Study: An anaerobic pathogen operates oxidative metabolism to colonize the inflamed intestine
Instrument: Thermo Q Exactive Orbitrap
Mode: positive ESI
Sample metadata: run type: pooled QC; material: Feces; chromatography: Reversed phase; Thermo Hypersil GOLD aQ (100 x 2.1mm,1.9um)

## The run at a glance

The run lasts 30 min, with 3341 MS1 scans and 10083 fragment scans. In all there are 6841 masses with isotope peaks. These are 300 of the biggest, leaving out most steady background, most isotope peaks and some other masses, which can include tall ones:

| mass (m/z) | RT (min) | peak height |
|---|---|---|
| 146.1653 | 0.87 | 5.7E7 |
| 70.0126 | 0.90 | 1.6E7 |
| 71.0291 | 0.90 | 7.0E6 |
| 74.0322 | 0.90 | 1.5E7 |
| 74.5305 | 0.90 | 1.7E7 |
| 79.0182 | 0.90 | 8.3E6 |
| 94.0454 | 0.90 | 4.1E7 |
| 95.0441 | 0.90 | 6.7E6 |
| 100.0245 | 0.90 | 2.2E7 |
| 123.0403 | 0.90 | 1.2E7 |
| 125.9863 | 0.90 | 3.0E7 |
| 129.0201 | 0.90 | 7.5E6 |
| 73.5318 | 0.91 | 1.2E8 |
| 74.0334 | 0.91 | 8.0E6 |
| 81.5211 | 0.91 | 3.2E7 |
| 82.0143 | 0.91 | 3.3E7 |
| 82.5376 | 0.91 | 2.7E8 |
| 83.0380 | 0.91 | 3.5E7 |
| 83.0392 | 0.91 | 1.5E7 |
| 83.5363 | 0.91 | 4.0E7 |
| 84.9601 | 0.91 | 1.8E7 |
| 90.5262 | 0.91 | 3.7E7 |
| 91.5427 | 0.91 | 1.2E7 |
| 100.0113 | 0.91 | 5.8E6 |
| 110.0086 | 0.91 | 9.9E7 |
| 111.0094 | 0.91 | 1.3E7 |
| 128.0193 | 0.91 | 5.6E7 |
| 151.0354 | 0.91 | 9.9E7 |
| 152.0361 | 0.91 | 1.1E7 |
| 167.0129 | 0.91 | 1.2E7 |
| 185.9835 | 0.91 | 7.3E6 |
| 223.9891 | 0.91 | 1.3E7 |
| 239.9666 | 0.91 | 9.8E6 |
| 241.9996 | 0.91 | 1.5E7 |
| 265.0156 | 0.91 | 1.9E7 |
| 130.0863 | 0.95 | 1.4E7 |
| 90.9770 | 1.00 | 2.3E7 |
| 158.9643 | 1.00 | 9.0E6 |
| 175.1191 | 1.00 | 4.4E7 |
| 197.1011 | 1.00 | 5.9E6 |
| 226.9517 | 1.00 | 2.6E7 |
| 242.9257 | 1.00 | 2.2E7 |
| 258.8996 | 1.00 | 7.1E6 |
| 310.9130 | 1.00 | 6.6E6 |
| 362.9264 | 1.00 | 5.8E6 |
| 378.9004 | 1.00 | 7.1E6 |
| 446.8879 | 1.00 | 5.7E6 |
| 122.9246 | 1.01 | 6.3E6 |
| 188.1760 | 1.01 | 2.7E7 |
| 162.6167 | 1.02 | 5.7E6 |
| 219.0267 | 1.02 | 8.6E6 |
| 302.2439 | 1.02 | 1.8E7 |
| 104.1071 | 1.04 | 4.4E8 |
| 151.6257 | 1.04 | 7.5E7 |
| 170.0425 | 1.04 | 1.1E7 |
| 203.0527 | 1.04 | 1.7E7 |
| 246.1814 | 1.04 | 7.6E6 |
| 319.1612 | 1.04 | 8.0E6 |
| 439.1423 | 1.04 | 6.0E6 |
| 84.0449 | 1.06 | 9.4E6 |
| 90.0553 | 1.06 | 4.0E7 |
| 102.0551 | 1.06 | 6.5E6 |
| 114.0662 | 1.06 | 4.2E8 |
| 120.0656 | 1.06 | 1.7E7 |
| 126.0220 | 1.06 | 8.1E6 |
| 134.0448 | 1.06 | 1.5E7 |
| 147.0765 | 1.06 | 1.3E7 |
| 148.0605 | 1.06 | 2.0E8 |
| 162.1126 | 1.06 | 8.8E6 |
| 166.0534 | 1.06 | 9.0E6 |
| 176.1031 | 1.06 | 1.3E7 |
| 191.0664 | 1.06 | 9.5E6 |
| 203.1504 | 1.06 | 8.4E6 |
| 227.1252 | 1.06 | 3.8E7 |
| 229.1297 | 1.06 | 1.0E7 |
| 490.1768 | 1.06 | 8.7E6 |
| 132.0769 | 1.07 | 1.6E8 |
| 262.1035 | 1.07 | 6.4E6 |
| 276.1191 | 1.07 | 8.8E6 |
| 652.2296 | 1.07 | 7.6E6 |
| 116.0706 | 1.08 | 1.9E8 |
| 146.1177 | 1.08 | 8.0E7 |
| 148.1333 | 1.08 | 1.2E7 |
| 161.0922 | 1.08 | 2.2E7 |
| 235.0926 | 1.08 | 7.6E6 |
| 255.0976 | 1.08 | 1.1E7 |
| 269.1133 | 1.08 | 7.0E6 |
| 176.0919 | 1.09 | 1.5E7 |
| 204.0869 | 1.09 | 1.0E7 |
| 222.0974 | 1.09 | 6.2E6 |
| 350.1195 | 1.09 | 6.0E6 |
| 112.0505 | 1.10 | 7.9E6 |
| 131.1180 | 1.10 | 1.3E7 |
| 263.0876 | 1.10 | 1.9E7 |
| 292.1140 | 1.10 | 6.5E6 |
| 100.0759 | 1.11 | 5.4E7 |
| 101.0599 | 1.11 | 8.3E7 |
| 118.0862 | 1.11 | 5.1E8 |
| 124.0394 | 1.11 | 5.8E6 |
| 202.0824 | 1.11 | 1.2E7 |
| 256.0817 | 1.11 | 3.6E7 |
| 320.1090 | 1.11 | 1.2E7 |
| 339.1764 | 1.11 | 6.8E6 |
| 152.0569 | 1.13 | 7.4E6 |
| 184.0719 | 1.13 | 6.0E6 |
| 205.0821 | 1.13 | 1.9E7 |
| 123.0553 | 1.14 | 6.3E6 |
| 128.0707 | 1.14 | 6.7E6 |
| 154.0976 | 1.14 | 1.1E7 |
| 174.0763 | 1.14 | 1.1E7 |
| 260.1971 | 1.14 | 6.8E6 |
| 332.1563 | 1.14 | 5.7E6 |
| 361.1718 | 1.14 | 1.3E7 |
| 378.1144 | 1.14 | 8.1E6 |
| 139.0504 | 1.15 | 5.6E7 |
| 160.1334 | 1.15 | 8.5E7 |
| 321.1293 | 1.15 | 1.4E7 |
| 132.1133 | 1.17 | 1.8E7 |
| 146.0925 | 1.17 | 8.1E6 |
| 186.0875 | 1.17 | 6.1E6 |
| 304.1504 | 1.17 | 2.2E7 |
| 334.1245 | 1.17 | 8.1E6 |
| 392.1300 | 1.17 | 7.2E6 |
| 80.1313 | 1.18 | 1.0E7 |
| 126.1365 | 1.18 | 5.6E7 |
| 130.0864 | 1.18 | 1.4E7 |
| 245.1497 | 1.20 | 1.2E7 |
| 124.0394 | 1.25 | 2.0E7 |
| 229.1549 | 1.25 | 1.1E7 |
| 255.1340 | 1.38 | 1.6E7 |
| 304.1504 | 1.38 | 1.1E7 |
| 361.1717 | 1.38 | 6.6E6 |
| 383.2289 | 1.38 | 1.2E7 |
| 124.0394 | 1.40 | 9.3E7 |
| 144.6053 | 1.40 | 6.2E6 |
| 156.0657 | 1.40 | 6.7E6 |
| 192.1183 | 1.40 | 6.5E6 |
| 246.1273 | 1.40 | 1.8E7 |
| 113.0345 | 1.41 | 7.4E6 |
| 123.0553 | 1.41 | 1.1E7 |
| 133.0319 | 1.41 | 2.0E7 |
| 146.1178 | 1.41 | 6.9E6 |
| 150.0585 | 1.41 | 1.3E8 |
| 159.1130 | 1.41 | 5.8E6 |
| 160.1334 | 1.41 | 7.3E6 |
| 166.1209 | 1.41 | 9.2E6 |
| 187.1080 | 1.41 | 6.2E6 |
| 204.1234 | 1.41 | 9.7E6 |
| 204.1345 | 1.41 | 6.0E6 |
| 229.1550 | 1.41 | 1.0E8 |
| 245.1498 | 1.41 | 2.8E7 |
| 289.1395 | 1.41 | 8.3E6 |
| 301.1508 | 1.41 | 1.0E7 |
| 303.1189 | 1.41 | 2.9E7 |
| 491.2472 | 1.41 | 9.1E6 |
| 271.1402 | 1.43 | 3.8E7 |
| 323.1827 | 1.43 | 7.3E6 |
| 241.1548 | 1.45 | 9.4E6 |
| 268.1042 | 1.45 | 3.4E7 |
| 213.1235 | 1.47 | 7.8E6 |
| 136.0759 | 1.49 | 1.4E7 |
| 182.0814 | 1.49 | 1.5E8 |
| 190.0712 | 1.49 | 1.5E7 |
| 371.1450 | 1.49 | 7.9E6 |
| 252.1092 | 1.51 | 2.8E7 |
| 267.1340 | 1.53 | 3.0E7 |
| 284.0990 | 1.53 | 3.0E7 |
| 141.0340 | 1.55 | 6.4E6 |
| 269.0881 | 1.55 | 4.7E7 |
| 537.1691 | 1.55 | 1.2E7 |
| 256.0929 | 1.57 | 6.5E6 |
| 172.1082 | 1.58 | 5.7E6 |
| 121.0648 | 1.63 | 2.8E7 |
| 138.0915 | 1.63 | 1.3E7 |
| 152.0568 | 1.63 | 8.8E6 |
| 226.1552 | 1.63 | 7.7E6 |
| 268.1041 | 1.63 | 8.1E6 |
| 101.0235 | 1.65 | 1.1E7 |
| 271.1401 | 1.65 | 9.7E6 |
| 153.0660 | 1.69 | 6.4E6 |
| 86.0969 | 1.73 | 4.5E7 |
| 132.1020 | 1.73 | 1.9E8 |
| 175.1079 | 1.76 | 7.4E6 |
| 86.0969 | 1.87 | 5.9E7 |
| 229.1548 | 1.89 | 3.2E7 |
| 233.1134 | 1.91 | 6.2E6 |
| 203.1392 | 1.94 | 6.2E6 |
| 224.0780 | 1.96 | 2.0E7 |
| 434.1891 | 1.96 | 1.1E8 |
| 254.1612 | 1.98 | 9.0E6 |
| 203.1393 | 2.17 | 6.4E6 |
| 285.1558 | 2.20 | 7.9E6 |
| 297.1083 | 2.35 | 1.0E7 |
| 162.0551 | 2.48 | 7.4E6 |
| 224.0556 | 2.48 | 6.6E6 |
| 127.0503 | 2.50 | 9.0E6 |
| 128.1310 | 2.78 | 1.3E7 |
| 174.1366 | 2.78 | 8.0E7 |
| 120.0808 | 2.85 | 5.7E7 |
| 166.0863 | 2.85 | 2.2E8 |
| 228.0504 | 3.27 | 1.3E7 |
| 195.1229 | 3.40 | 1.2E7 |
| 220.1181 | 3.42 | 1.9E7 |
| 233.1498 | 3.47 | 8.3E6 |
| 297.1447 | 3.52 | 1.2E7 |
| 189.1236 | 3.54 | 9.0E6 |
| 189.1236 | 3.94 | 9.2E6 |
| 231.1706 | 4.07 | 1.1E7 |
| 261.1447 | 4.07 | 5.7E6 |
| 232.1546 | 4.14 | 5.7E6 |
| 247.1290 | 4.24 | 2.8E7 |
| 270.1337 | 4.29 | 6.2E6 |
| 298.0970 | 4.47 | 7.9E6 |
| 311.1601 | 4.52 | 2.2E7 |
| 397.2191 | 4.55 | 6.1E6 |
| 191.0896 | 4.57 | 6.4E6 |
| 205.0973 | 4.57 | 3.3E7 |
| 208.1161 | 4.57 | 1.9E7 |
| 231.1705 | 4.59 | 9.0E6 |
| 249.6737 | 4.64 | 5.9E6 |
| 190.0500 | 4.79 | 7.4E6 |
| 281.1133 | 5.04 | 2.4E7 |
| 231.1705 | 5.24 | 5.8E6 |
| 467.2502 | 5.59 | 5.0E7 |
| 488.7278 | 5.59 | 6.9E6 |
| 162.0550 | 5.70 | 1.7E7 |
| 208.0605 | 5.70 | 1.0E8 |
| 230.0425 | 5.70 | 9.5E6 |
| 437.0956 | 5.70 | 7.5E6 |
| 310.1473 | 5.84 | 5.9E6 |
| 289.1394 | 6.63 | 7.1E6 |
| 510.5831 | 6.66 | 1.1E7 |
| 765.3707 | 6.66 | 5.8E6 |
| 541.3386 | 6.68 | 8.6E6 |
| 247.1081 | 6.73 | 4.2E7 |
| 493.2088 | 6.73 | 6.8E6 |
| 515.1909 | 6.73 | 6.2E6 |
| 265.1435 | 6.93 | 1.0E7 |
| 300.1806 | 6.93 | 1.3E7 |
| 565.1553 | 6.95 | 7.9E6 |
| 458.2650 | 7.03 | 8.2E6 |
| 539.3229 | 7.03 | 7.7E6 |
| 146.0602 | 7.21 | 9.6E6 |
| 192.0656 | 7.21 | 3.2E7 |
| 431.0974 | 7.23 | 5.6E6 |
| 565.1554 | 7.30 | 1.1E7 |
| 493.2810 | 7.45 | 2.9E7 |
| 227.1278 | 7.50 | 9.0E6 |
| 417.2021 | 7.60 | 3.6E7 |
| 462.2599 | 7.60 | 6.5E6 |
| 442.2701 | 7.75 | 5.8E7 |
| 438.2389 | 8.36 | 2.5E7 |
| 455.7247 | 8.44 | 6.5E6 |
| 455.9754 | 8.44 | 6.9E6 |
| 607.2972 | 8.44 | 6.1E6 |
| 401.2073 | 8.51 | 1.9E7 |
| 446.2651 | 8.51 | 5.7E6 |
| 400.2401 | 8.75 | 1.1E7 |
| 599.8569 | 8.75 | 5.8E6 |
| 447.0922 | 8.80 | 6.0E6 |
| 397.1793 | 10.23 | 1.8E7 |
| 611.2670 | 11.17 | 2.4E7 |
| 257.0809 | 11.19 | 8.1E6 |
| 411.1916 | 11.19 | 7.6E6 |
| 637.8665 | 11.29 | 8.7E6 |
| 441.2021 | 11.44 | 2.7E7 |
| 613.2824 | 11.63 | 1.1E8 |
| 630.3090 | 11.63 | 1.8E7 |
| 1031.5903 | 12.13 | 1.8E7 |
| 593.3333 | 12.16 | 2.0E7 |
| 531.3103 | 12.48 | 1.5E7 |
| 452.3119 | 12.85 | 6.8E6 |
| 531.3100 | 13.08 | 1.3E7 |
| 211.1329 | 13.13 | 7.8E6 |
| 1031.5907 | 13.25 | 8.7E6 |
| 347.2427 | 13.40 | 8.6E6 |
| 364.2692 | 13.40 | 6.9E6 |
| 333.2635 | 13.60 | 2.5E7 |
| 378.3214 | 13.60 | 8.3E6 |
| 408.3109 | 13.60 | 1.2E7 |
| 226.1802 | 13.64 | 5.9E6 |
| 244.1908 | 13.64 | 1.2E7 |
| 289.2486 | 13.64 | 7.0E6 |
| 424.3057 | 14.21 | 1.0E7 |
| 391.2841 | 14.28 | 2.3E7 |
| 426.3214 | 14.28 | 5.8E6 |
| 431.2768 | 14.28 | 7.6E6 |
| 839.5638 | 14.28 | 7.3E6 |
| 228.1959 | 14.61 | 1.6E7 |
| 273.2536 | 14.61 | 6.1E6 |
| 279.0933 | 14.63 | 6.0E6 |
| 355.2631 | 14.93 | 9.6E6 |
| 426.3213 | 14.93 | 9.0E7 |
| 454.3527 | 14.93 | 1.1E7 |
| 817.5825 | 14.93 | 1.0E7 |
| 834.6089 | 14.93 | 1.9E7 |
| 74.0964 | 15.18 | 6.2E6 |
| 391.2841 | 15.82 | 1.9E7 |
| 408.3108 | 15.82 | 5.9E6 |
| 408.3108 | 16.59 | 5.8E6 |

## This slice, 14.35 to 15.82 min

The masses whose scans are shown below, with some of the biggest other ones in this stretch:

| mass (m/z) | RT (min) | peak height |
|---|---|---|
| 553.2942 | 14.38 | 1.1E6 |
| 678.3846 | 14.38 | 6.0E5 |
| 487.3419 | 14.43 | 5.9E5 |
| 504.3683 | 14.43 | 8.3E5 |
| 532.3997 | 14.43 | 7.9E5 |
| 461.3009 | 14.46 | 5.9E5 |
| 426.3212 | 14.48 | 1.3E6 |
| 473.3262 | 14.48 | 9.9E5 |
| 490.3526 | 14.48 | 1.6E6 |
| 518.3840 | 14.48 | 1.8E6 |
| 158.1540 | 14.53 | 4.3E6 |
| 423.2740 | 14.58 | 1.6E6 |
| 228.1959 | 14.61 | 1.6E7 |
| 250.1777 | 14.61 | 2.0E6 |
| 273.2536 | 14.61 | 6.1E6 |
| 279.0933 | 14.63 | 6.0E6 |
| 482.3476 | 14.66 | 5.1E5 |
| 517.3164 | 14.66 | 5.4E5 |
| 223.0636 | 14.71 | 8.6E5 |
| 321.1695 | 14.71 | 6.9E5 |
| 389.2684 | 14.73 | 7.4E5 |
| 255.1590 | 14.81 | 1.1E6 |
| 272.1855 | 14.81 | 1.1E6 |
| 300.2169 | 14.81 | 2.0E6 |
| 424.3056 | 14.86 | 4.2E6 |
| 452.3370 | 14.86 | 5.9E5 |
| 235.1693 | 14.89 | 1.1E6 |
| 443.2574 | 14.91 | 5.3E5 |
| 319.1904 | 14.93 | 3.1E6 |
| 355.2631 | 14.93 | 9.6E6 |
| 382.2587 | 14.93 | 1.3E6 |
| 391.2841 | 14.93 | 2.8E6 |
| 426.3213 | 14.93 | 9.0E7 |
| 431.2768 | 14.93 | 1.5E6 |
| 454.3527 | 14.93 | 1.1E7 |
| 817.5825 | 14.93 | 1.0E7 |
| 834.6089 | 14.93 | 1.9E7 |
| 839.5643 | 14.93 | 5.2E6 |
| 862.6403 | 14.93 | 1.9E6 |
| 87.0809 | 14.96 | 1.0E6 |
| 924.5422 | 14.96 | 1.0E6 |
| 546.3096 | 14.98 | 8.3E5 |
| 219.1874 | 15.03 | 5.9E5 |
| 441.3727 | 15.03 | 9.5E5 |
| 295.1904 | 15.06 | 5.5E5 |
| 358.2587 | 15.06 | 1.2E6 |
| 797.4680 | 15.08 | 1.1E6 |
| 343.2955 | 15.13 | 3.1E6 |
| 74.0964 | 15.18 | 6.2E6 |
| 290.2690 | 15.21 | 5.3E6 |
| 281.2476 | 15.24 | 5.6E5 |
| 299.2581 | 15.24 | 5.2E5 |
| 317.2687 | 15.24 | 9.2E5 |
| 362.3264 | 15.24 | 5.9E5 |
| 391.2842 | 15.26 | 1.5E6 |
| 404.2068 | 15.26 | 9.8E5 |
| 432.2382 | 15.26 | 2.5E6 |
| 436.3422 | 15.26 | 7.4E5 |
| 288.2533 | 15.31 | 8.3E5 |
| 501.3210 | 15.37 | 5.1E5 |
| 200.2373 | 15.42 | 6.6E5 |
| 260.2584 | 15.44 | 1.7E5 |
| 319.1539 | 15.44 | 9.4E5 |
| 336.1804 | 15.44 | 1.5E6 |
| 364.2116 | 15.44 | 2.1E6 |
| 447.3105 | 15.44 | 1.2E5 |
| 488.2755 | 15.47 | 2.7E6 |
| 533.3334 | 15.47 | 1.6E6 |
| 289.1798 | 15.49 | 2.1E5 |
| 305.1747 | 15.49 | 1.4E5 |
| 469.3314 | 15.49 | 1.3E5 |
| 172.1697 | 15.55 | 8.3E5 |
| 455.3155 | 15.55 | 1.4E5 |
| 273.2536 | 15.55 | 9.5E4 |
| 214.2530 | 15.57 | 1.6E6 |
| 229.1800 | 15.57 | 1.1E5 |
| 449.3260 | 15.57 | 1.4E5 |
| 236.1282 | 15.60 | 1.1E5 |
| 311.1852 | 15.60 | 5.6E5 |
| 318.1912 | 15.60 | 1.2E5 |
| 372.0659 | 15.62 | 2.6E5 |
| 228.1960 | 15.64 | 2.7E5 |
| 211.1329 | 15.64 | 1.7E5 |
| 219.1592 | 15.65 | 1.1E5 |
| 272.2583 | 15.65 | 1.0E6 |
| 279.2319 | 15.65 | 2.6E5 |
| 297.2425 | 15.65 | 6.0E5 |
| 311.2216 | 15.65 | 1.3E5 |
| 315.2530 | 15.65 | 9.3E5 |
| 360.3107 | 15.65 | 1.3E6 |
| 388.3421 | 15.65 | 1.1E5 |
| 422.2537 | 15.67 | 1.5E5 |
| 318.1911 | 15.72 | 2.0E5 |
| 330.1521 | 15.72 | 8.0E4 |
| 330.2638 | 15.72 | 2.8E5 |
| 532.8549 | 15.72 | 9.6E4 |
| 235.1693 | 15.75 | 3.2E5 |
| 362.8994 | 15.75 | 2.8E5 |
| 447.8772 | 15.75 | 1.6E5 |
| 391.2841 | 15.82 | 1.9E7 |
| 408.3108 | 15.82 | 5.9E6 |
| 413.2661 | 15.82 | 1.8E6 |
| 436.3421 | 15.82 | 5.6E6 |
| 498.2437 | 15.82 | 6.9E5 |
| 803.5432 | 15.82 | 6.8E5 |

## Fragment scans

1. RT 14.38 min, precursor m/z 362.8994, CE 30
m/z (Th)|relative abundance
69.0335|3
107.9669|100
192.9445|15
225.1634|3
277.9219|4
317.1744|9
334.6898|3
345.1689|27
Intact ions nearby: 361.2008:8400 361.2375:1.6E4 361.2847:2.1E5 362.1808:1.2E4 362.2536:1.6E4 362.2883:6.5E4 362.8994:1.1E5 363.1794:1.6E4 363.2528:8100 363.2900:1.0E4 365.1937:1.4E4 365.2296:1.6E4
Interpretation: Probably not a sample metabolite as such: salt cluster ion, N4O12Na5+. Estimated probability 0.96. The spectrum may be mixed.

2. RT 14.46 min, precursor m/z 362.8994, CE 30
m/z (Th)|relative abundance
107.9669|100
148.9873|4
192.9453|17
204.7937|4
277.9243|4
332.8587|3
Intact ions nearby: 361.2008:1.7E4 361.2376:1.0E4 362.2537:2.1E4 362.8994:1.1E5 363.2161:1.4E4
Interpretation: Probably not a sample metabolite as such: salt cluster ion, N4O12Na5+. Estimated probability 0.97.

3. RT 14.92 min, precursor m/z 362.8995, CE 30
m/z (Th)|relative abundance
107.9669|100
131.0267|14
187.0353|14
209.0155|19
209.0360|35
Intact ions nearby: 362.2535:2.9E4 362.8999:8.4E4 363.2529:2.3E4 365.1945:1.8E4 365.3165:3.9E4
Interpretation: Probably not a sample metabolite as such: salt cluster ion, N4O12Na5+. A better scan would help confirm this. Estimated probability 0.95.

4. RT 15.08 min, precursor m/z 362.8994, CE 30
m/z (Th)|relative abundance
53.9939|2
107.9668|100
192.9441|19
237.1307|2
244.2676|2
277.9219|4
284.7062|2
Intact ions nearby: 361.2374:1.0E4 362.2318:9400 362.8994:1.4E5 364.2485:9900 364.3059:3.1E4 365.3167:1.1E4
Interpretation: Probably not a sample metabolite as such: salt cluster ion, N4O12Na5+. Estimated probability 0.97.

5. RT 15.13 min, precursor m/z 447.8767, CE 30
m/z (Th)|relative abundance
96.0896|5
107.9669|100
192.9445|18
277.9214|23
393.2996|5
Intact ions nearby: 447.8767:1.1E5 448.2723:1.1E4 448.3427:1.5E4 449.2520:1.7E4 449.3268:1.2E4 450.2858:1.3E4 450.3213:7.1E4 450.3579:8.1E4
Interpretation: Probably not a sample metabolite as such: salt cluster ion, N5O15Na6+. Estimated probability 0.84.

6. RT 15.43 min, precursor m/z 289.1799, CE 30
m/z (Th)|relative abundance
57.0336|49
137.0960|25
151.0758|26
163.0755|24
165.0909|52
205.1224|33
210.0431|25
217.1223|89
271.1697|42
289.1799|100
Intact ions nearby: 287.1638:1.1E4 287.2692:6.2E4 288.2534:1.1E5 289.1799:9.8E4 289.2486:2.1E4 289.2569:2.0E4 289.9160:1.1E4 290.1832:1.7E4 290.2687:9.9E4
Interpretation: Composition C18H25O3+; not identified further. Estimated probability 1.00. Class: Prenol lipids.
Annotated peaks:
  289.1799 precursor
  271.1697 C18H23O2+ loss of H2O
  217.1223 C14H17O2+ loss of C4H8O
  205.1224 C13H17O2+ loss of C5H8O
  165.0909 C10H13O2+
  163.0755 C10H11O2+
  151.0758 C9H11O2+
  137.0960 C9H13O+
  57.0336 C3H5O+

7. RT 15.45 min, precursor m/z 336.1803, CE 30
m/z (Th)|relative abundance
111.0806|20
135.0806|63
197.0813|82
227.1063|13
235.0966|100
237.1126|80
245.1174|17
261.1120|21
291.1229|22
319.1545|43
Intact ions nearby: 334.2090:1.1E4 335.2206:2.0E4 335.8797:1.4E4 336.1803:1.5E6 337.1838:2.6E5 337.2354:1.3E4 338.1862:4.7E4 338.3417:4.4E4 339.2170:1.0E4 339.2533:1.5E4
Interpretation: Likely formula C18H22O5 ([M+NH4]+, ion C18H26NO5+). Estimated probability 0.86.
Possible structures for C18H22O5 [M+NH4]+ (probability):
  COc1c(O)c(C)c2c(c1OC)OC(C)(CC=CC(C)=O)C=C2 (in silico): 11%
  not listed: 89%
Annotated peaks:
  319.1545 C18H23O5+ loss of NH3
  291.1229 C16H19O5+ loss of C2H7N
  261.1120 C15H17O4+ loss of C3H9NO
  245.1174 C15H17O3+ loss of C3H9NO2
  237.1126 C13H17O4+ loss of C5H9NO
  235.0966 C13H15O4+
  227.1063 C15H15O2+
  197.0813 C10H13O4+
  135.0806 C9H11O+
  111.0806 C7H11O+

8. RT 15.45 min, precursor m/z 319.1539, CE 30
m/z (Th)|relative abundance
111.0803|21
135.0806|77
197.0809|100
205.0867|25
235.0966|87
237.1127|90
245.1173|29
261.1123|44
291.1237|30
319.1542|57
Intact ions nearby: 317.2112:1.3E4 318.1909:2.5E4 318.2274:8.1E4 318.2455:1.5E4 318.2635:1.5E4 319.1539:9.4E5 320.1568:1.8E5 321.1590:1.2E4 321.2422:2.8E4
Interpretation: Appears at about the same time as scan 7, and the two masses fit one molecule, C18H22O5, as [M+NH4]+ there and [M+H]+ here. That would make the ion C18H23O5+.
Annotated peaks:
  319.1542 precursor
  291.1237 C16H19O5+ loss of C2H4
  261.1123 C15H17O4+ loss of C3H6O
  245.1173 C15H17O3+ loss of C3H6O2
  237.1127 C13H17O4+ loss of C5H6O
  235.0966 C13H15O4+ loss of C5H8O
  205.0867 C12H13O3+
  197.0809 C10H13O4+
  135.0806 C9H11O+
  111.0803 C7H11O+

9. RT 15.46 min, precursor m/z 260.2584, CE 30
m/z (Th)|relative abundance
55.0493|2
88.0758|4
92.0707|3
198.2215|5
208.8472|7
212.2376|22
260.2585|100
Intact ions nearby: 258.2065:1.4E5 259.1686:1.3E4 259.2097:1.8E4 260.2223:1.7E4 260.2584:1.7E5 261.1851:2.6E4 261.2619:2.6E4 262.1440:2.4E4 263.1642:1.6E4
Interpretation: Composition C15H34NO2+; not identified further. Estimated probability 1.00.
Possible structures (probability):
  N-(2-hydroxyethyl)-N-methyldodecan-1-amine oxide, CCCCCCCCCCCC[N+](C)([O-])CCO as [M+H]+: 25%
  dodecyl-bis(hydroxymethyl)-methylazanium, CCCCCCCCCCCC[N+](C)(CO)CO as [M]+: 17%
  not listed: 58%
Annotated peaks:
  260.2585 precursor
  212.2376 C14H30N+ loss of CH4O2
  198.2215 C13H28N+ loss of C2H6O2
  92.0707 C3H10NO2+
  88.0758 C4H10NO+

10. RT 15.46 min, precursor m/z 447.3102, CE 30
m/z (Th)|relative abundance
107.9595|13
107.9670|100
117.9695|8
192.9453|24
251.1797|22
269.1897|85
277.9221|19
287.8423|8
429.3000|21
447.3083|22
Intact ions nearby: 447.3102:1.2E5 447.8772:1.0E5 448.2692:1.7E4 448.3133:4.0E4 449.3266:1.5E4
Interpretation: Ion formula probably C27H43O5+. This spectrum alone may not be enough to confirm it. Some main peaks are unassigned, so the spectrum may be mixed.

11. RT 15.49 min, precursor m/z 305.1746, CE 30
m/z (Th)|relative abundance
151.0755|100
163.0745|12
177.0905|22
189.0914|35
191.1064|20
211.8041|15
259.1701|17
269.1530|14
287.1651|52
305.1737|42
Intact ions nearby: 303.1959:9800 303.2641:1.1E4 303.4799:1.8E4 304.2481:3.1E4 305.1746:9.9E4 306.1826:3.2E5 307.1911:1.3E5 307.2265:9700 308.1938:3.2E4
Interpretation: Composition C18H25O4+; not identified further. Estimated probability 1.00.
Annotated peaks:
  305.1737 precursor
  287.1651 C18H23O3+ loss of H2O
  269.1530 C18H21O2+ loss of 2 H2O
  259.1701 C17H23O2+ loss of CH2O2
  191.1064 C12H15O2+
  189.0914 C12H13O2+
  177.0905 C11H13O2+
  151.0755 C9H11O2+

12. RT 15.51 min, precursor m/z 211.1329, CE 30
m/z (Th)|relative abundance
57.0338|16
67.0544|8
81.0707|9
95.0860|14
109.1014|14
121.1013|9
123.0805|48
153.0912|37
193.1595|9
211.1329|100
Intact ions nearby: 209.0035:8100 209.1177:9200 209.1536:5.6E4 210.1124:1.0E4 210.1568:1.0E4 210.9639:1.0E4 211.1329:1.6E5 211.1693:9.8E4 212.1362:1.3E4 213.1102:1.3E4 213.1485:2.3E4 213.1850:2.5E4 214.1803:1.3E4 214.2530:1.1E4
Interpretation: Composition C12H19O3+; not identified further. Estimated probability 1.00.
Annotated peaks:
  211.1329 precursor
  153.0912 C9H13O2+ loss of C3H6O
  123.0805 C8H11O+ loss of C4H8O2
  121.1013 C9H13+ loss of C3H6O3
  109.1014 C8H13+
  95.0860 C7H11+
  81.0707 C6H9+
  67.0544 C5H7+
  57.0338 C3H5O+

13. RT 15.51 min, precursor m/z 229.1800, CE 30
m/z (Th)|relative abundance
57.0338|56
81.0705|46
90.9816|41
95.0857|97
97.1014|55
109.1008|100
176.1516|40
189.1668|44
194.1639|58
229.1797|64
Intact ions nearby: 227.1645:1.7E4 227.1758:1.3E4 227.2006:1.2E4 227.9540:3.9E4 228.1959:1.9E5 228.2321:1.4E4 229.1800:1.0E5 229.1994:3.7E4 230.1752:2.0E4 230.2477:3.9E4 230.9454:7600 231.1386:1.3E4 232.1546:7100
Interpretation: Composition C13H25O3+; not identified further. Estimated probability 0.94.
Possible structures for C13H24O3 [M+H]+ (probability):
  CC1CCC(C(C)C)C2(C1)OCC(CO)O2: 36%
  CC1CCC(C(C)C)C2(C1)OCC(O)CO2: 27%
  not listed: 37%
Annotated peaks:
  229.1797 precursor
  109.1008 C8H13+
  97.1014 C7H13+
  95.0857 C7H11+
  81.0705 C6H9+
  57.0338 C3H5O+

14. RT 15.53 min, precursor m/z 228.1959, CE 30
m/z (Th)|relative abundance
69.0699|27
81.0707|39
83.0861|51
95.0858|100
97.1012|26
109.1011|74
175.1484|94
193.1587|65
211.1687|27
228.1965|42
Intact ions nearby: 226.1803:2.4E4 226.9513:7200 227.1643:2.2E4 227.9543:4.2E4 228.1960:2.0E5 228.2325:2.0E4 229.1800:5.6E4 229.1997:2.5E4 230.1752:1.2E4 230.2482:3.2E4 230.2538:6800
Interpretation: Composition C13H26NO2+; not identified further. Estimated probability 1.00. Class: Fatty Acyls.
Annotated peaks:
  228.1965 precursor
  211.1687 C13H23O2+ loss of NH3
  193.1587 C13H21O+ loss of H2O + NH3
  175.1484 C13H19+ loss of 2 H2O + NH3
  109.1011 C8H13+
  97.1012 C7H13+
  95.0858 C7H11+
  83.0861 C6H11+
  81.0707 C6H9+
  69.0699 C5H9+

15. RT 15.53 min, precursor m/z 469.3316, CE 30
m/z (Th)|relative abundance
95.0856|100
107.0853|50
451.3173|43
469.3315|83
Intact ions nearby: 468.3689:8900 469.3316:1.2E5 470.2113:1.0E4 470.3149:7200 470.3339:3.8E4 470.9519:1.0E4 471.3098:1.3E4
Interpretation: Composition C30H45O4+; not identified further. Estimated probability 0.99.
Possible structures for C30H46O5 [M+H-H2O]+ (probability):
  Cimigenol-3-one, CC1CC2OC3(OC2C(C)(C)O)C1C1(C)CCC24CC25CCC(=O)C(C)(C)C5CCC4C1(C)C3O: 25%
  Acerinol, CC1CC2OC3(OC2C(C)(C)O)C1C1(C)CCC2=C(CCC4C5(CCC(O5)C4(C)C)C2)C1(C)C3O: 10%
  not listed: 65%
Annotated peaks:
  469.3315 precursor
  107.0853 C8H11+
  95.0856 C7H11+

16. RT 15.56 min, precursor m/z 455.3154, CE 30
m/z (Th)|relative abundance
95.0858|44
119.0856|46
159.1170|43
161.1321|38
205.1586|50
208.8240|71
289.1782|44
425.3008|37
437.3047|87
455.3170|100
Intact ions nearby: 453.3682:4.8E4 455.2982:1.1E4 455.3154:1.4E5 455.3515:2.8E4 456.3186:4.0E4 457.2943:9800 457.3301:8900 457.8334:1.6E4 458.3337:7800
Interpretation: Composition C29H43O4+; not identified further. Estimated probability 0.97.
Annotated peaks:
  455.3170 precursor
  437.3047 C29H41O3+ loss of H2O
  205.1586 C14H21O+
  161.1321 C12H17+
  159.1170 C12H15+
  119.0856 C9H11+
  95.0858 C7H11+

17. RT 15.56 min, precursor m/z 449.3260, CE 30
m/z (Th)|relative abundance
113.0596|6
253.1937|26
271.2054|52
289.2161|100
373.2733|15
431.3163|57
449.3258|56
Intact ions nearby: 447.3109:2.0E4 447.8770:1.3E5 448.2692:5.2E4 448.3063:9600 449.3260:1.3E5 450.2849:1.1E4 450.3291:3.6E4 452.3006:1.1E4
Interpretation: Composition C27H45O5+; not identified further. Estimated probability 1.00. Class: Steroids and steroid derivatives.
Annotated peaks:
  449.3258 precursor
  431.3163 C27H43O4+ loss of H2O
  373.2733 C24H37O3+ loss of C3H8O2
  289.2161 C19H29O2+
  271.2054 C19H27O+
  113.0596 C6H9O2+

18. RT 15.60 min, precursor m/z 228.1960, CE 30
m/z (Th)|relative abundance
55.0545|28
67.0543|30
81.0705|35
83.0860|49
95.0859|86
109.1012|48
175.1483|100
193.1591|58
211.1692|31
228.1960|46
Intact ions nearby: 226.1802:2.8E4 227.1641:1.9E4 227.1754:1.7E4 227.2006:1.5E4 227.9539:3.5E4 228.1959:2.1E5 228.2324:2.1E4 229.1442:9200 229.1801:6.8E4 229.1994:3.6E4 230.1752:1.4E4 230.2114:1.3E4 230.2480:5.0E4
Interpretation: Composition C13H26NO2+; not identified further. Estimated probability 1.00. Class: Fatty Acyls.
Annotated peaks:
  228.1960 precursor
  211.1692 C13H23O2+ loss of NH3
  193.1591 C13H21O+ loss of H2O + NH3
  175.1483 C13H19+ loss of 2 H2O + NH3
  109.1012 C8H13+
  95.0859 C7H11+
  83.0860 C6H11+
  81.0705 C6H9+
  67.0543 C5H7+
  55.0545 C4H7+

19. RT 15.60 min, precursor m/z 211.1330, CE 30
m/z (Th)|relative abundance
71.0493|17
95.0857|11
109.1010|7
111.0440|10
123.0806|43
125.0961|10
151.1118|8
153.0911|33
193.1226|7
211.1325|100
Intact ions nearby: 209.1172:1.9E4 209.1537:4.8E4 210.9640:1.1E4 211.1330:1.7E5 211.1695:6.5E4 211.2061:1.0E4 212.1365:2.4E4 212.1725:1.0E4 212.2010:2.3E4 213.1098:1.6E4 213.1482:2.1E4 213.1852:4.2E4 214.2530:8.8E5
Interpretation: Composition C12H19O3+; not identified further. Estimated probability 1.00.
Annotated peaks:
  211.1325 precursor
  193.1226 C12H17O2+ loss of H2O
  153.0911 C9H13O2+ loss of C3H6O
  151.1118 C10H15O+ loss of C2H4O2
  125.0961 C8H13O+ loss of C4H6O2
  123.0806 C8H11O+ loss of C4H8O2
  111.0440 C6H7O2+
  109.1010 C8H13+
  95.0857 C7H11+
  71.0493 C4H7O+

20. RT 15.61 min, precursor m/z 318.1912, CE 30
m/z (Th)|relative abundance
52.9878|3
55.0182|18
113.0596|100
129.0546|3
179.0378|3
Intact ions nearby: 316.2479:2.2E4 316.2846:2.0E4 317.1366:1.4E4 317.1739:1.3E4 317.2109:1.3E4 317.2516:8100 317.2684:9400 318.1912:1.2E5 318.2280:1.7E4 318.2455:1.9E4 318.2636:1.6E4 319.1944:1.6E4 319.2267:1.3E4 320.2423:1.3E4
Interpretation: Composition C15H28NO6+; not identified further. Estimated probability 0.92.
Annotated peaks:
  113.0596 C6H9O2+
  55.0182 C3H3O+

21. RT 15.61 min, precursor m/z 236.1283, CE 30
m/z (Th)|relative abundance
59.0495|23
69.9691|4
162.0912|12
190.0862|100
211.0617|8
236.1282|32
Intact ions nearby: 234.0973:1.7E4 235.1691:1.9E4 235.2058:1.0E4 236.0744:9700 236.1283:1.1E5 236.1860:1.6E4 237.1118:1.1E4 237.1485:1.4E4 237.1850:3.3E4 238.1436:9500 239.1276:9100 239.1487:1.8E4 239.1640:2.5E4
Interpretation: Likely formula C13H17NO3 ([M+H]+, ion C13H18NO3+). Estimated probability 0.73.
Annotated peaks:
  236.1282 precursor
  190.0862 C11H12NO2+ loss of C2H6O
  162.0912 C10H12NO+ loss of C3H6O2
  59.0495 C3H7O+

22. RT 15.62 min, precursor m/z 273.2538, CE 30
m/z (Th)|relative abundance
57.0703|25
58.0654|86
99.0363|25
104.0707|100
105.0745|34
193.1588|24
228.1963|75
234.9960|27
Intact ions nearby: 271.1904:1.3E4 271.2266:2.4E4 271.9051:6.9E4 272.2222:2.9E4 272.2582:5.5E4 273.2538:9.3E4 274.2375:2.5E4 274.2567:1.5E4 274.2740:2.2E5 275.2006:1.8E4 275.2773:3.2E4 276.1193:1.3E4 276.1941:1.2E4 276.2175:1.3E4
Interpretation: Ranked ion formulas (unconfirmed): C15H33N2O2+ 0.79. If right, neutral C15H32N2O2, [M+H]+. Under C15H33N2O2+: assigned ions: 228.1963 C13H26NO2+, 104.0707 C4H10NO2+, 58.0654 C3H8N+, 57.0703 C4H9+. Mass differences fit C2H7N to 228.1963.

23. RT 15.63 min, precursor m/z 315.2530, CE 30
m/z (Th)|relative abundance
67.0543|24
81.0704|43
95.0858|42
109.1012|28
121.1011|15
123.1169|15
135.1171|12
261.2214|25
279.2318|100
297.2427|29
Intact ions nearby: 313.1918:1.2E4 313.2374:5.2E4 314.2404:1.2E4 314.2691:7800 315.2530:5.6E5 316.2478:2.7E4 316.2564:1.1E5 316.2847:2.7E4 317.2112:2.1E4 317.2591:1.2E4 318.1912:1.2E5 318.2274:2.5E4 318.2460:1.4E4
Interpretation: Likely formula C18H34O4 ([M+H]+, ion C18H35O4+). Estimated probability 0.81.
Possible structures for C18H34O4 [M+H]+ (probability):
  18-hydroxy-(9,10)-epoxy-octadecanoate, O=C(O)CCCCCCCC1OC1CCCCCCCCO: 10%
  not listed: 90%
Annotated peaks:
  297.2427 C18H33O3+ loss of H2O
  279.2318 C18H31O2+ loss of 2 H2O
  261.2214 C18H29O+ loss of 3 H2O
  135.1171 C10H15+
  123.1169 C9H15+
  121.1011 C9H13+
  109.1012 C8H13+
  95.0858 C7H11+
  81.0704 C6H9+
  67.0543 C5H7+

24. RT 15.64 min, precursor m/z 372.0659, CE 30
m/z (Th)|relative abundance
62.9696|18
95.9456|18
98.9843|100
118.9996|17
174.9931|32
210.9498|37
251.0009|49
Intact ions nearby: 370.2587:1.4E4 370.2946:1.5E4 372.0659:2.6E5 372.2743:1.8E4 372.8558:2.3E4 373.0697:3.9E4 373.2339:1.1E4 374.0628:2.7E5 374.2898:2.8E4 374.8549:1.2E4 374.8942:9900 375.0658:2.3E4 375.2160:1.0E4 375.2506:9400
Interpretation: Ranked ion formulas (unconfirmed): C16H19ClNO5S+ 0.16.

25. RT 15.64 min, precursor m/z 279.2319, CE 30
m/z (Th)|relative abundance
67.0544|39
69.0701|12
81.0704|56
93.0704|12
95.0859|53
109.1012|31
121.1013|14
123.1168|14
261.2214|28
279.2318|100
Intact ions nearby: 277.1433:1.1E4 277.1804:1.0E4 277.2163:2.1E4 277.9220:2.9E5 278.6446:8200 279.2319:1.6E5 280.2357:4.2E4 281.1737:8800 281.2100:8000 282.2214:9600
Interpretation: Elutes with scan 23, and together they fit one molecule, C18H34O4, as [M+H]+ there and [M+H-2H2O]+ here. That would make the ion C18H31O2+.
Annotated peaks:
  279.2318 precursor
  261.2214 C18H29O+ loss of H2O
  123.1168 C9H15+
  121.1013 C9H13+
  109.1012 C8H13+
  95.0859 C7H11+
  93.0704 C7H9+
  81.0704 C6H9+
  69.0701 C5H9+
  67.0544 C5H7+

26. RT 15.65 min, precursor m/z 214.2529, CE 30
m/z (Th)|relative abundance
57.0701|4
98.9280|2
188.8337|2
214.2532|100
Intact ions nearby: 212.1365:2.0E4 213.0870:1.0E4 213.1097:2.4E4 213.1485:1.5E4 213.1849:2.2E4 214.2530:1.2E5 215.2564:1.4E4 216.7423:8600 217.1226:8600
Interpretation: Composition C14H32N+; not identified further. Estimated probability 0.99. Class: Organonitrogen compounds.
Annotated peaks:
  214.2532 precursor
  57.0701 C4H9+

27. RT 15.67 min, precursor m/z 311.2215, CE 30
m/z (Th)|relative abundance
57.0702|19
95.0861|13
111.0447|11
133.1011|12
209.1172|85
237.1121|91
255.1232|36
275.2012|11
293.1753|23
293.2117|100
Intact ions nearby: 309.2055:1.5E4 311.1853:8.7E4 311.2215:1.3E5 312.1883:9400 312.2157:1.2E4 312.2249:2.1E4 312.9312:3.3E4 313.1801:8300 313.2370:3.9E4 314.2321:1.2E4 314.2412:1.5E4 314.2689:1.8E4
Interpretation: Composition C18H31O4+; not identified further. This ion alone may not settle the call. Estimated probability 0.92.
Annotated peaks:
  293.2117 C18H29O3+ loss of H2O
  275.2012 C18H27O2+ loss of 2 H2O
  209.1172 C12H17O3+
  133.1011 C10H13+
  111.0447 C6H7O2+
  95.0861 C7H11+
  57.0702 C4H9+

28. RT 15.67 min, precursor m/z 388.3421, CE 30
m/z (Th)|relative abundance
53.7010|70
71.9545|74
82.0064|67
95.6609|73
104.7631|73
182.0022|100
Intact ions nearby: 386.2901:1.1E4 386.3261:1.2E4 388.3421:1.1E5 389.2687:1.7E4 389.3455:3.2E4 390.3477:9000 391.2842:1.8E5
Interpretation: Ion formula probably C22H46NO4+. Some main peaks are unassigned, so the spectrum may be mixed.

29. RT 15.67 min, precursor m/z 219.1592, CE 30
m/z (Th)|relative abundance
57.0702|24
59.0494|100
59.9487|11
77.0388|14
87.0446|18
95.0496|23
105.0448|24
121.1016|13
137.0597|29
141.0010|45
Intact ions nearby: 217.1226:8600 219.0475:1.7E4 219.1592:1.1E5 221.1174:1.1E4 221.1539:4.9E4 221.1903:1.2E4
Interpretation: Likely formula C11H22O4 ([M+H]+, ion C11H23O4+). Estimated probability 0.94.
Annotated peaks:
  121.1016 C9H13+
  95.0496 C6H7O+
  87.0446 C4H7O2+
  77.0388 C6H5+
  59.0494 C3H7O+
  57.0702 C4H9+

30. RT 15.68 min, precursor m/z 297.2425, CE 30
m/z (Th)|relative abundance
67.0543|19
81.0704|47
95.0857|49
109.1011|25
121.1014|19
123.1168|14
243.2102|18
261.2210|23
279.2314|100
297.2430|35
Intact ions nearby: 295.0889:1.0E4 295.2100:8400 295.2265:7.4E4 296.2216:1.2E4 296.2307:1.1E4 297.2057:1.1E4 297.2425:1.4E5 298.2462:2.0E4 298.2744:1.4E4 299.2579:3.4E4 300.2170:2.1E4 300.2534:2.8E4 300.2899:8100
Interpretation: Comes out with scan 23, and the two masses fit one molecule, C18H34O4, as [M+H]+ there and [M+H-H2O]+ here. So this ion is probably C18H33O3+.
Annotated peaks:
  297.2430 precursor
  279.2314 C18H31O2+ loss of H2O
  261.2210 C18H29O+ loss of 2 H2O
  243.2102 C18H27+ loss of 3 H2O
  123.1168 C9H15+
  121.1014 C9H13+
  109.1011 C8H13+
  95.0857 C7H11+
  81.0704 C6H9+
  67.0543 C5H7+

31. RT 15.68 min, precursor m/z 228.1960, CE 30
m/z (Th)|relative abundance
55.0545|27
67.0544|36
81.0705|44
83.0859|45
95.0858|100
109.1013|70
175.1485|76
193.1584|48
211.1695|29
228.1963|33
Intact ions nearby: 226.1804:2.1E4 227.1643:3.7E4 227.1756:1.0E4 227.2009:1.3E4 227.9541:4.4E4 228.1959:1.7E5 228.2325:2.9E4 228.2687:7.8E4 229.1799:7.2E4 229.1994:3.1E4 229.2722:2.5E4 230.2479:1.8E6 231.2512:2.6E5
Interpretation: Composition C13H26NO2+; not identified further. Estimated probability 1.00.
Annotated peaks:
  228.1963 precursor
  211.1695 C13H23O2+ loss of NH3
  193.1584 C13H21O+ loss of H2O + NH3
  175.1485 C13H19+ loss of 2 H2O + NH3
  109.1013 C8H13+
  95.0858 C7H11+
  83.0859 C6H11+
  81.0705 C6H9+
  67.0544 C5H7+
  55.0545 C4H7+

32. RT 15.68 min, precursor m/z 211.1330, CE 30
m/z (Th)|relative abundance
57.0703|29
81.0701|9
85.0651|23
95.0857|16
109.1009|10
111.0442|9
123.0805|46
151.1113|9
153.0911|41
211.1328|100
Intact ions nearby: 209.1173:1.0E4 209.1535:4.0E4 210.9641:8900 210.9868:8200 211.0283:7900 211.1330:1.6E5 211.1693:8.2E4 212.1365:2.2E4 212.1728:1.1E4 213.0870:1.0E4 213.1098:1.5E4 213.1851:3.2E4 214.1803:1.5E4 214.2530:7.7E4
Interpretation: Composition C12H19O3+; not identified further. Estimated probability 1.00.
Annotated peaks:
  211.1328 precursor
  153.0911 C9H13O2+ loss of C3H6O
  151.1113 C10H15O+ loss of C2H4O2
  123.0805 C8H11O+ loss of C4H8O2
  111.0442 C6H7O2+
  109.1009 C8H13+
  95.0857 C7H11+
  85.0651 C5H9O+
  81.0701 C6H9+
  57.0703 C4H9+

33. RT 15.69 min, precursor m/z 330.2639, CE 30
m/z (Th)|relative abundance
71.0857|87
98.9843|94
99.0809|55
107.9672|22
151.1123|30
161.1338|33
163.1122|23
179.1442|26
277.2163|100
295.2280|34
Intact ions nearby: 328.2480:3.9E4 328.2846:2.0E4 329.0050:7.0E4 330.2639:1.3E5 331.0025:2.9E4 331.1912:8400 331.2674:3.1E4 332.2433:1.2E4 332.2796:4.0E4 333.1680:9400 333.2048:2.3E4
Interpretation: Likely formula C18H32O4 ([M+NH4]+, ion C18H36NO4+). Estimated probability 0.92.
Annotated peaks:
  295.2280 C18H31O3+ loss of H2O + NH3
  277.2163 C18H29O2+ loss of 2 H2O + NH3
  179.1442 C12H19O+
  163.1122 C11H15O+
  151.1123 C10H15O+
  99.0809 C6H11O+
  71.0857 C5H11+

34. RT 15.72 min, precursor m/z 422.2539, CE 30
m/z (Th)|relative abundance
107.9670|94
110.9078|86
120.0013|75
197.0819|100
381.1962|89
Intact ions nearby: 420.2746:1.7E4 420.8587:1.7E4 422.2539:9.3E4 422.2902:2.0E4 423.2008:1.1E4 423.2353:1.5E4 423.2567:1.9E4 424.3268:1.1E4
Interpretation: Composition C23H36NO6+; not identified further. Some main peaks are unassigned, so the spectrum may be mixed.

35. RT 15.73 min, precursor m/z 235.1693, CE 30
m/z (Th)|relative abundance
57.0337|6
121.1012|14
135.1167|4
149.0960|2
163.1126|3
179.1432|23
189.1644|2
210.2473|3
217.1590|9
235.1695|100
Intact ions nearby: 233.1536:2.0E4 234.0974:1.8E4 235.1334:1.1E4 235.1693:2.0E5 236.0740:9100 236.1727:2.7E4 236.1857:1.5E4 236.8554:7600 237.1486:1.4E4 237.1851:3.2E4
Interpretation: Composition C15H23O2+; not identified further. Estimated probability 1.00.
Annotated peaks:
  235.1695 precursor
  217.1590 C15H21O+ loss of H2O
  189.1644 C14H21+ loss of CH2O2
  179.1432 C12H19O+ loss of C3H4O
  163.1126 C11H15O+ loss of C4H8O
  149.0960 C10H13O+ loss of C5H10O
  135.1167 C10H15+
  121.1012 C9H13+
  57.0337 C3H5O+

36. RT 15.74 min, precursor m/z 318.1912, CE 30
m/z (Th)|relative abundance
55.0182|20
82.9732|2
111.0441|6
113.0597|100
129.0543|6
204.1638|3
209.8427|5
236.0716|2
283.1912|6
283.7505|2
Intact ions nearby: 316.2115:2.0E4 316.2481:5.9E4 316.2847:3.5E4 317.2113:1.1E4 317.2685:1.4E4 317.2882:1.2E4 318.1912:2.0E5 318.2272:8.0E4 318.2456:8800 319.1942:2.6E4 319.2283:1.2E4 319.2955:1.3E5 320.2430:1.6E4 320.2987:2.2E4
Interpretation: Likely formula C15H24O6 ([M+NH4]+, ion C15H28NO6+). Estimated probability 0.90.
Possible structures for C15H24O6 [M+NH4]+ (probability):
  2-[2-(2-prop-2-enoyloxypropoxy)propoxy]propyl prop-2-enoate, C=CC(=O)OCC(C)OCC(C)OCC(C)OC(=O)C=C: 23%
  C=CC(=O)OCC(C)OCC(C)OC(C)COC(=O)C=C: 17%
  C=CC(=O)OC(C)COCC(C)OCC(C)OC(=O)C=C: 10%
  3-[3-(3-prop-2-enoyloxypropoxy)propoxy]propyl prop-2-enoate, C=CC(=O)OCCCOCCCOCCCOC(=O)C=C: 4%
  not listed: 46%
Annotated peaks:
  129.0543 C6H9O3+
  113.0597 C6H9O2+
  111.0441 C6H7O2+
  55.0182 C3H3O+

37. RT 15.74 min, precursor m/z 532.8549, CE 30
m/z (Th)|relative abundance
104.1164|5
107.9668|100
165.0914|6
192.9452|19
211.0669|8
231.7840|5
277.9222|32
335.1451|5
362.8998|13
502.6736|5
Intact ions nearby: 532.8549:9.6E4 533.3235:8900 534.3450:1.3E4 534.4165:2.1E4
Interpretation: Reads as inorganic or metal-containing ion. Estimated probability 0.80.

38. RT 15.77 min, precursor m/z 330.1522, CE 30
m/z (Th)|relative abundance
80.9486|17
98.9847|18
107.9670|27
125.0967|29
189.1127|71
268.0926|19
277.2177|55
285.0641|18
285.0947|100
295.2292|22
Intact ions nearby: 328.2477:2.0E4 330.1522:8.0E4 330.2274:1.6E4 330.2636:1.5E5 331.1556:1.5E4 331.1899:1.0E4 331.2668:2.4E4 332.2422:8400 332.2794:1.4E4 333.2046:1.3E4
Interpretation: Ion formula probably C13H25NNaO7+. This spectrum alone may not be enough to confirm it. Estimated probability 0.74. The spectrum may be mixed.
Annotated peaks:
  285.0947 C11H18NaO7+ loss of C2H7N
  189.1127 C9H17O4+
  125.0967 C8H13O+

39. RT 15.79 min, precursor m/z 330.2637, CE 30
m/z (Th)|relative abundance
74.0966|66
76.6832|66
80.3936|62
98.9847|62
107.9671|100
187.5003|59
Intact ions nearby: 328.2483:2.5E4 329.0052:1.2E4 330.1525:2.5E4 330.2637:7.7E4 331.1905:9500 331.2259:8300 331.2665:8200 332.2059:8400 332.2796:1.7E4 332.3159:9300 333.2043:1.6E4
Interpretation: Ion formula probably C18H36NO4+. A better scan would help confirm this. Some main peaks are unassigned, so the spectrum may be mixed.

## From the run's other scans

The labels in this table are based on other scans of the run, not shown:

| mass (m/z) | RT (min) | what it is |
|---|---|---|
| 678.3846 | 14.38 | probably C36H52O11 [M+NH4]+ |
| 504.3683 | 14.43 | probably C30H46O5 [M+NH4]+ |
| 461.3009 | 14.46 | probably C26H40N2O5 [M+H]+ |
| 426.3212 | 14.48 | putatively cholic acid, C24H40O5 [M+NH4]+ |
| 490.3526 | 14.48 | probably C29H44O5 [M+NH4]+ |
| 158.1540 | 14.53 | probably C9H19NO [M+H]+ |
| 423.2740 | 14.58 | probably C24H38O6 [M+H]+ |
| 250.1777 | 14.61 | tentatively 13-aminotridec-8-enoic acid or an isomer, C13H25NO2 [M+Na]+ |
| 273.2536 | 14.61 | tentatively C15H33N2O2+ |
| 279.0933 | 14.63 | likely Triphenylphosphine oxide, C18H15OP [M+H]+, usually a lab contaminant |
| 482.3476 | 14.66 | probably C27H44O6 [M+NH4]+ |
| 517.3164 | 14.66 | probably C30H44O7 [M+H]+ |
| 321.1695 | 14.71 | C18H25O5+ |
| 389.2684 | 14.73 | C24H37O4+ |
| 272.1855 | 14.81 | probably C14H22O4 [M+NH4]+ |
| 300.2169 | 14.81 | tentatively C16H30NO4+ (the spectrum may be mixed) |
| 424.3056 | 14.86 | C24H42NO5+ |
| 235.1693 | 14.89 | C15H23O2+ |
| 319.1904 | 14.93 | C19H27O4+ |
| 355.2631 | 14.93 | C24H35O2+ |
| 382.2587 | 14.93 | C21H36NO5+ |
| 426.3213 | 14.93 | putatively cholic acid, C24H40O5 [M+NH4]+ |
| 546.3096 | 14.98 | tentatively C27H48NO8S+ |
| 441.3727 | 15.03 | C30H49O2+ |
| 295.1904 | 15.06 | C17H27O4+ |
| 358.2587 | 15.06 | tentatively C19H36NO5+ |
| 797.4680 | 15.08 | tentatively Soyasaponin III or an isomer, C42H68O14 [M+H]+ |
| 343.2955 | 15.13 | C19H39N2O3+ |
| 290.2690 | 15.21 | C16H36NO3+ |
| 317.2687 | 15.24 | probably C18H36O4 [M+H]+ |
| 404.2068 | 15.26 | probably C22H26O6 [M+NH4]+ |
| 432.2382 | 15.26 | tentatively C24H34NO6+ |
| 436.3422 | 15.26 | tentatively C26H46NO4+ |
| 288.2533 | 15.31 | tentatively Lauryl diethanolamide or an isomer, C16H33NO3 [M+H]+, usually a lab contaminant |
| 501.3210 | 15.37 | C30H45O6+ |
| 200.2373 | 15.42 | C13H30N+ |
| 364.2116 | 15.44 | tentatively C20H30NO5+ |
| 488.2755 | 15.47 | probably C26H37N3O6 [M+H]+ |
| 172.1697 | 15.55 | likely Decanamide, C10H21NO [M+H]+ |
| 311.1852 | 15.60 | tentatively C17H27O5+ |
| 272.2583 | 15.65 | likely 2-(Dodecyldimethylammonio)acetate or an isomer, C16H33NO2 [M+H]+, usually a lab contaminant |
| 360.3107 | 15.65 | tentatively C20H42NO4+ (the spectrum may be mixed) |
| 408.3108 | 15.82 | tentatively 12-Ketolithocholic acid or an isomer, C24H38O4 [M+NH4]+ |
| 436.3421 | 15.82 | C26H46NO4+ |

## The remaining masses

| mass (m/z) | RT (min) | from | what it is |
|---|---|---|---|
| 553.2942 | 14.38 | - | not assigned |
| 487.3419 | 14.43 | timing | probably [M+H]+ of the molecule that gives 504.3683 (C30H46O5) |
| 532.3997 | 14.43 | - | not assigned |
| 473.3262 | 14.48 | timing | probably [M+H]+ of the molecule that gives 490.3526 (C29H44O5) |
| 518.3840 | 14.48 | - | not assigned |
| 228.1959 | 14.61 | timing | probably [M+H]+ of the molecule that gives 250.1777 (tentatively 13-aminotridec-8-enoic acid or an isomer) |
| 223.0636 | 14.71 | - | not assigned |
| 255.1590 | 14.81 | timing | probably [M+H]+ of the molecule that gives 272.1855 (C14H22O4) |
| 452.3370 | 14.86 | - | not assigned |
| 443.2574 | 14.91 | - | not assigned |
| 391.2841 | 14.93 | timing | probably [M+H-H2O]+ of the molecule that gives 426.3213 (putatively cholic acid) |
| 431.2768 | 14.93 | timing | probably [M+Na]+ of the molecule that gives 426.3213 (putatively cholic acid) |
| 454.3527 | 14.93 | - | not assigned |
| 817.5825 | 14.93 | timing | probably [2M+H]+ of the molecule that gives 426.3213 (putatively cholic acid) |
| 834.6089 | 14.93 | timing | probably [2M+NH4]+ of the molecule that gives 426.3213 (putatively cholic acid) |
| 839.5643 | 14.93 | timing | probably [2M+Na]+ of the molecule that gives 426.3213 (putatively cholic acid) |
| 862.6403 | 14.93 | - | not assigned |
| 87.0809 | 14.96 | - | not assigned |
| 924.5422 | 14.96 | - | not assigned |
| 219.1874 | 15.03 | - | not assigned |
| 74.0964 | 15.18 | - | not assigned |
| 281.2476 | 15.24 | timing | probably [M+H-2H2O]+ of the molecule that gives 317.2687 (C18H36O4) |
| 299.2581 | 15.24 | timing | probably [M+H-H2O]+ of the molecule that gives 317.2687 (C18H36O4) |
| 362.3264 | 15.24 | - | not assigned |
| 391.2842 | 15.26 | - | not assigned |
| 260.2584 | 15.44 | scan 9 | C15H34NO2+ |
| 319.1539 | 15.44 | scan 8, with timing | probably [M+H]+ of the molecule that gives 336.1804 (C18H22O5) |
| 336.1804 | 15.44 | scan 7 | probably C18H22O5 [M+NH4]+ |
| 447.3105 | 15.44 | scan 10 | tentatively C27H43O5+ (the spectrum may be mixed) |
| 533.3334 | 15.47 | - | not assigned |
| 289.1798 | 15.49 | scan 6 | C18H25O3+ |
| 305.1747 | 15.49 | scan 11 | C18H25O4+ |
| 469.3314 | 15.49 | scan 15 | C30H45O4+ |
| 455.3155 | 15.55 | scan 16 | C29H43O4+ |
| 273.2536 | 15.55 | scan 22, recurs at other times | not assigned (perhaps background, or a peak's tail) |
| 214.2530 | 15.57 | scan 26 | C14H32N+ |
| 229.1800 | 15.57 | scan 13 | C13H25O3+ |
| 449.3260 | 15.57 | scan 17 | C27H45O5+ |
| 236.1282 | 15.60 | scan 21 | probably C13H17NO3 [M+H]+ |
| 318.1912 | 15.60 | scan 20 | C15H28NO6+ |
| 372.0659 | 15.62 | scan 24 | not assigned |
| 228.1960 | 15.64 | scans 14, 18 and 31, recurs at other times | C13H26NO2+ (perhaps background, or a peak's tail) |
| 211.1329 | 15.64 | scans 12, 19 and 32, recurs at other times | C12H19O3+ (perhaps background, or a peak's tail) |
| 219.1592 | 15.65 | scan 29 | probably C11H22O4 [M+H]+ |
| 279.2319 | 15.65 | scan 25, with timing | probably [M+H-2H2O]+ of the molecule that gives 315.2530 (C18H34O4) |
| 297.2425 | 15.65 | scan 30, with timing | probably [M+H-H2O]+ of the molecule that gives 315.2530 (C18H34O4) |
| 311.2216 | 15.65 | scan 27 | probably C18H31O4+ |
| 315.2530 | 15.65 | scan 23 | probably C18H34O4 [M+H]+ |
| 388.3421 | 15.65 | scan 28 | tentatively C22H46NO4+ (the spectrum may be mixed) |
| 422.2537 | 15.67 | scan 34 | probably C23H36NO6+ (the spectrum may be mixed) |
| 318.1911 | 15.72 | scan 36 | probably C15H24O6 [M+NH4]+ |
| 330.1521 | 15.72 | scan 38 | tentatively C13H25NNaO7+ (the spectrum may be mixed) |
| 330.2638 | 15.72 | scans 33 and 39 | probably C18H32O4 [M+NH4]+ |
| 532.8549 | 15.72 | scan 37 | probably an inorganic or metal-containing ion |
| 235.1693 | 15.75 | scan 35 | C15H23O2+ |
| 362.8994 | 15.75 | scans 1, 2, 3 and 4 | probably a salt cluster ion |
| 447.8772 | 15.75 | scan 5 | probably a salt cluster ion |
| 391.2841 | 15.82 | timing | probably [M+H]+ of the molecule that gives 408.3108 (tentatively 12-Ketolithocholic acid or an isomer) |
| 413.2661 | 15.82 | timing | probably [M+Na]+ of the molecule that gives 408.3108 (tentatively 12-Ketolithocholic acid or an isomer) |
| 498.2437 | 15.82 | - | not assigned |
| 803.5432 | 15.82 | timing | probably [2M+Na]+ of the molecule that gives 408.3108 (tentatively 12-Ketolithocholic acid or an isomer) |

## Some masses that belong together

- At 14.43 min, 2 masses probably come from one molecule, C30H46O5: 504.3683 [M+NH4]+ and 487.3419 [M+H]+.
- At 14.48 min, 2 masses probably come from one molecule, C29H44O5: 490.3526 [M+NH4]+ and 473.3262 [M+H]+.
- At 14.61 min, 2 masses probably come from one molecule, tentatively 13-aminotridec-8-enoic acid or an isomer (C13H25NO2): 250.1777 [M+Na]+ and 228.1959 [M+H]+.
- At 14.81 min, 2 masses probably come from one molecule, C14H22O4: 272.1855 [M+NH4]+ and 255.1590 [M+H]+.
- At 14.93 min, 6 masses probably come from one molecule, putatively cholic acid (C24H40O5): 426.3213 [M+NH4]+, 431.2768 [M+Na]+, 391.2841 [M+H-H2O]+, 817.5825 [2M+H]+, 839.5643 [2M+Na]+ and 834.6089 [2M+NH4]+.
- At 15.24 min, 3 masses probably come from one molecule, C18H36O4: 317.2687 [M+H]+, 299.2581 [M+H-H2O]+ and 281.2476 [M+H-2H2O]+.
- At 15.44 min, 2 masses probably come from one molecule, C18H22O5: 336.1804 [M+NH4]+ and 319.1539 [M+H]+.
- At 15.65 min, 3 masses probably come from one molecule, C18H34O4: 315.2530 [M+H]+, 297.2425 [M+H-H2O]+ and 279.2319 [M+H-2H2O]+.
- At 15.82 min, 4 masses probably come from one molecule, tentatively 12-Ketolithocholic acid or an isomer (C24H38O4): 408.3108 [M+NH4]+, 391.2841 [M+H]+, 413.2661 [M+Na]+ and 803.5432 [2M+Na]+.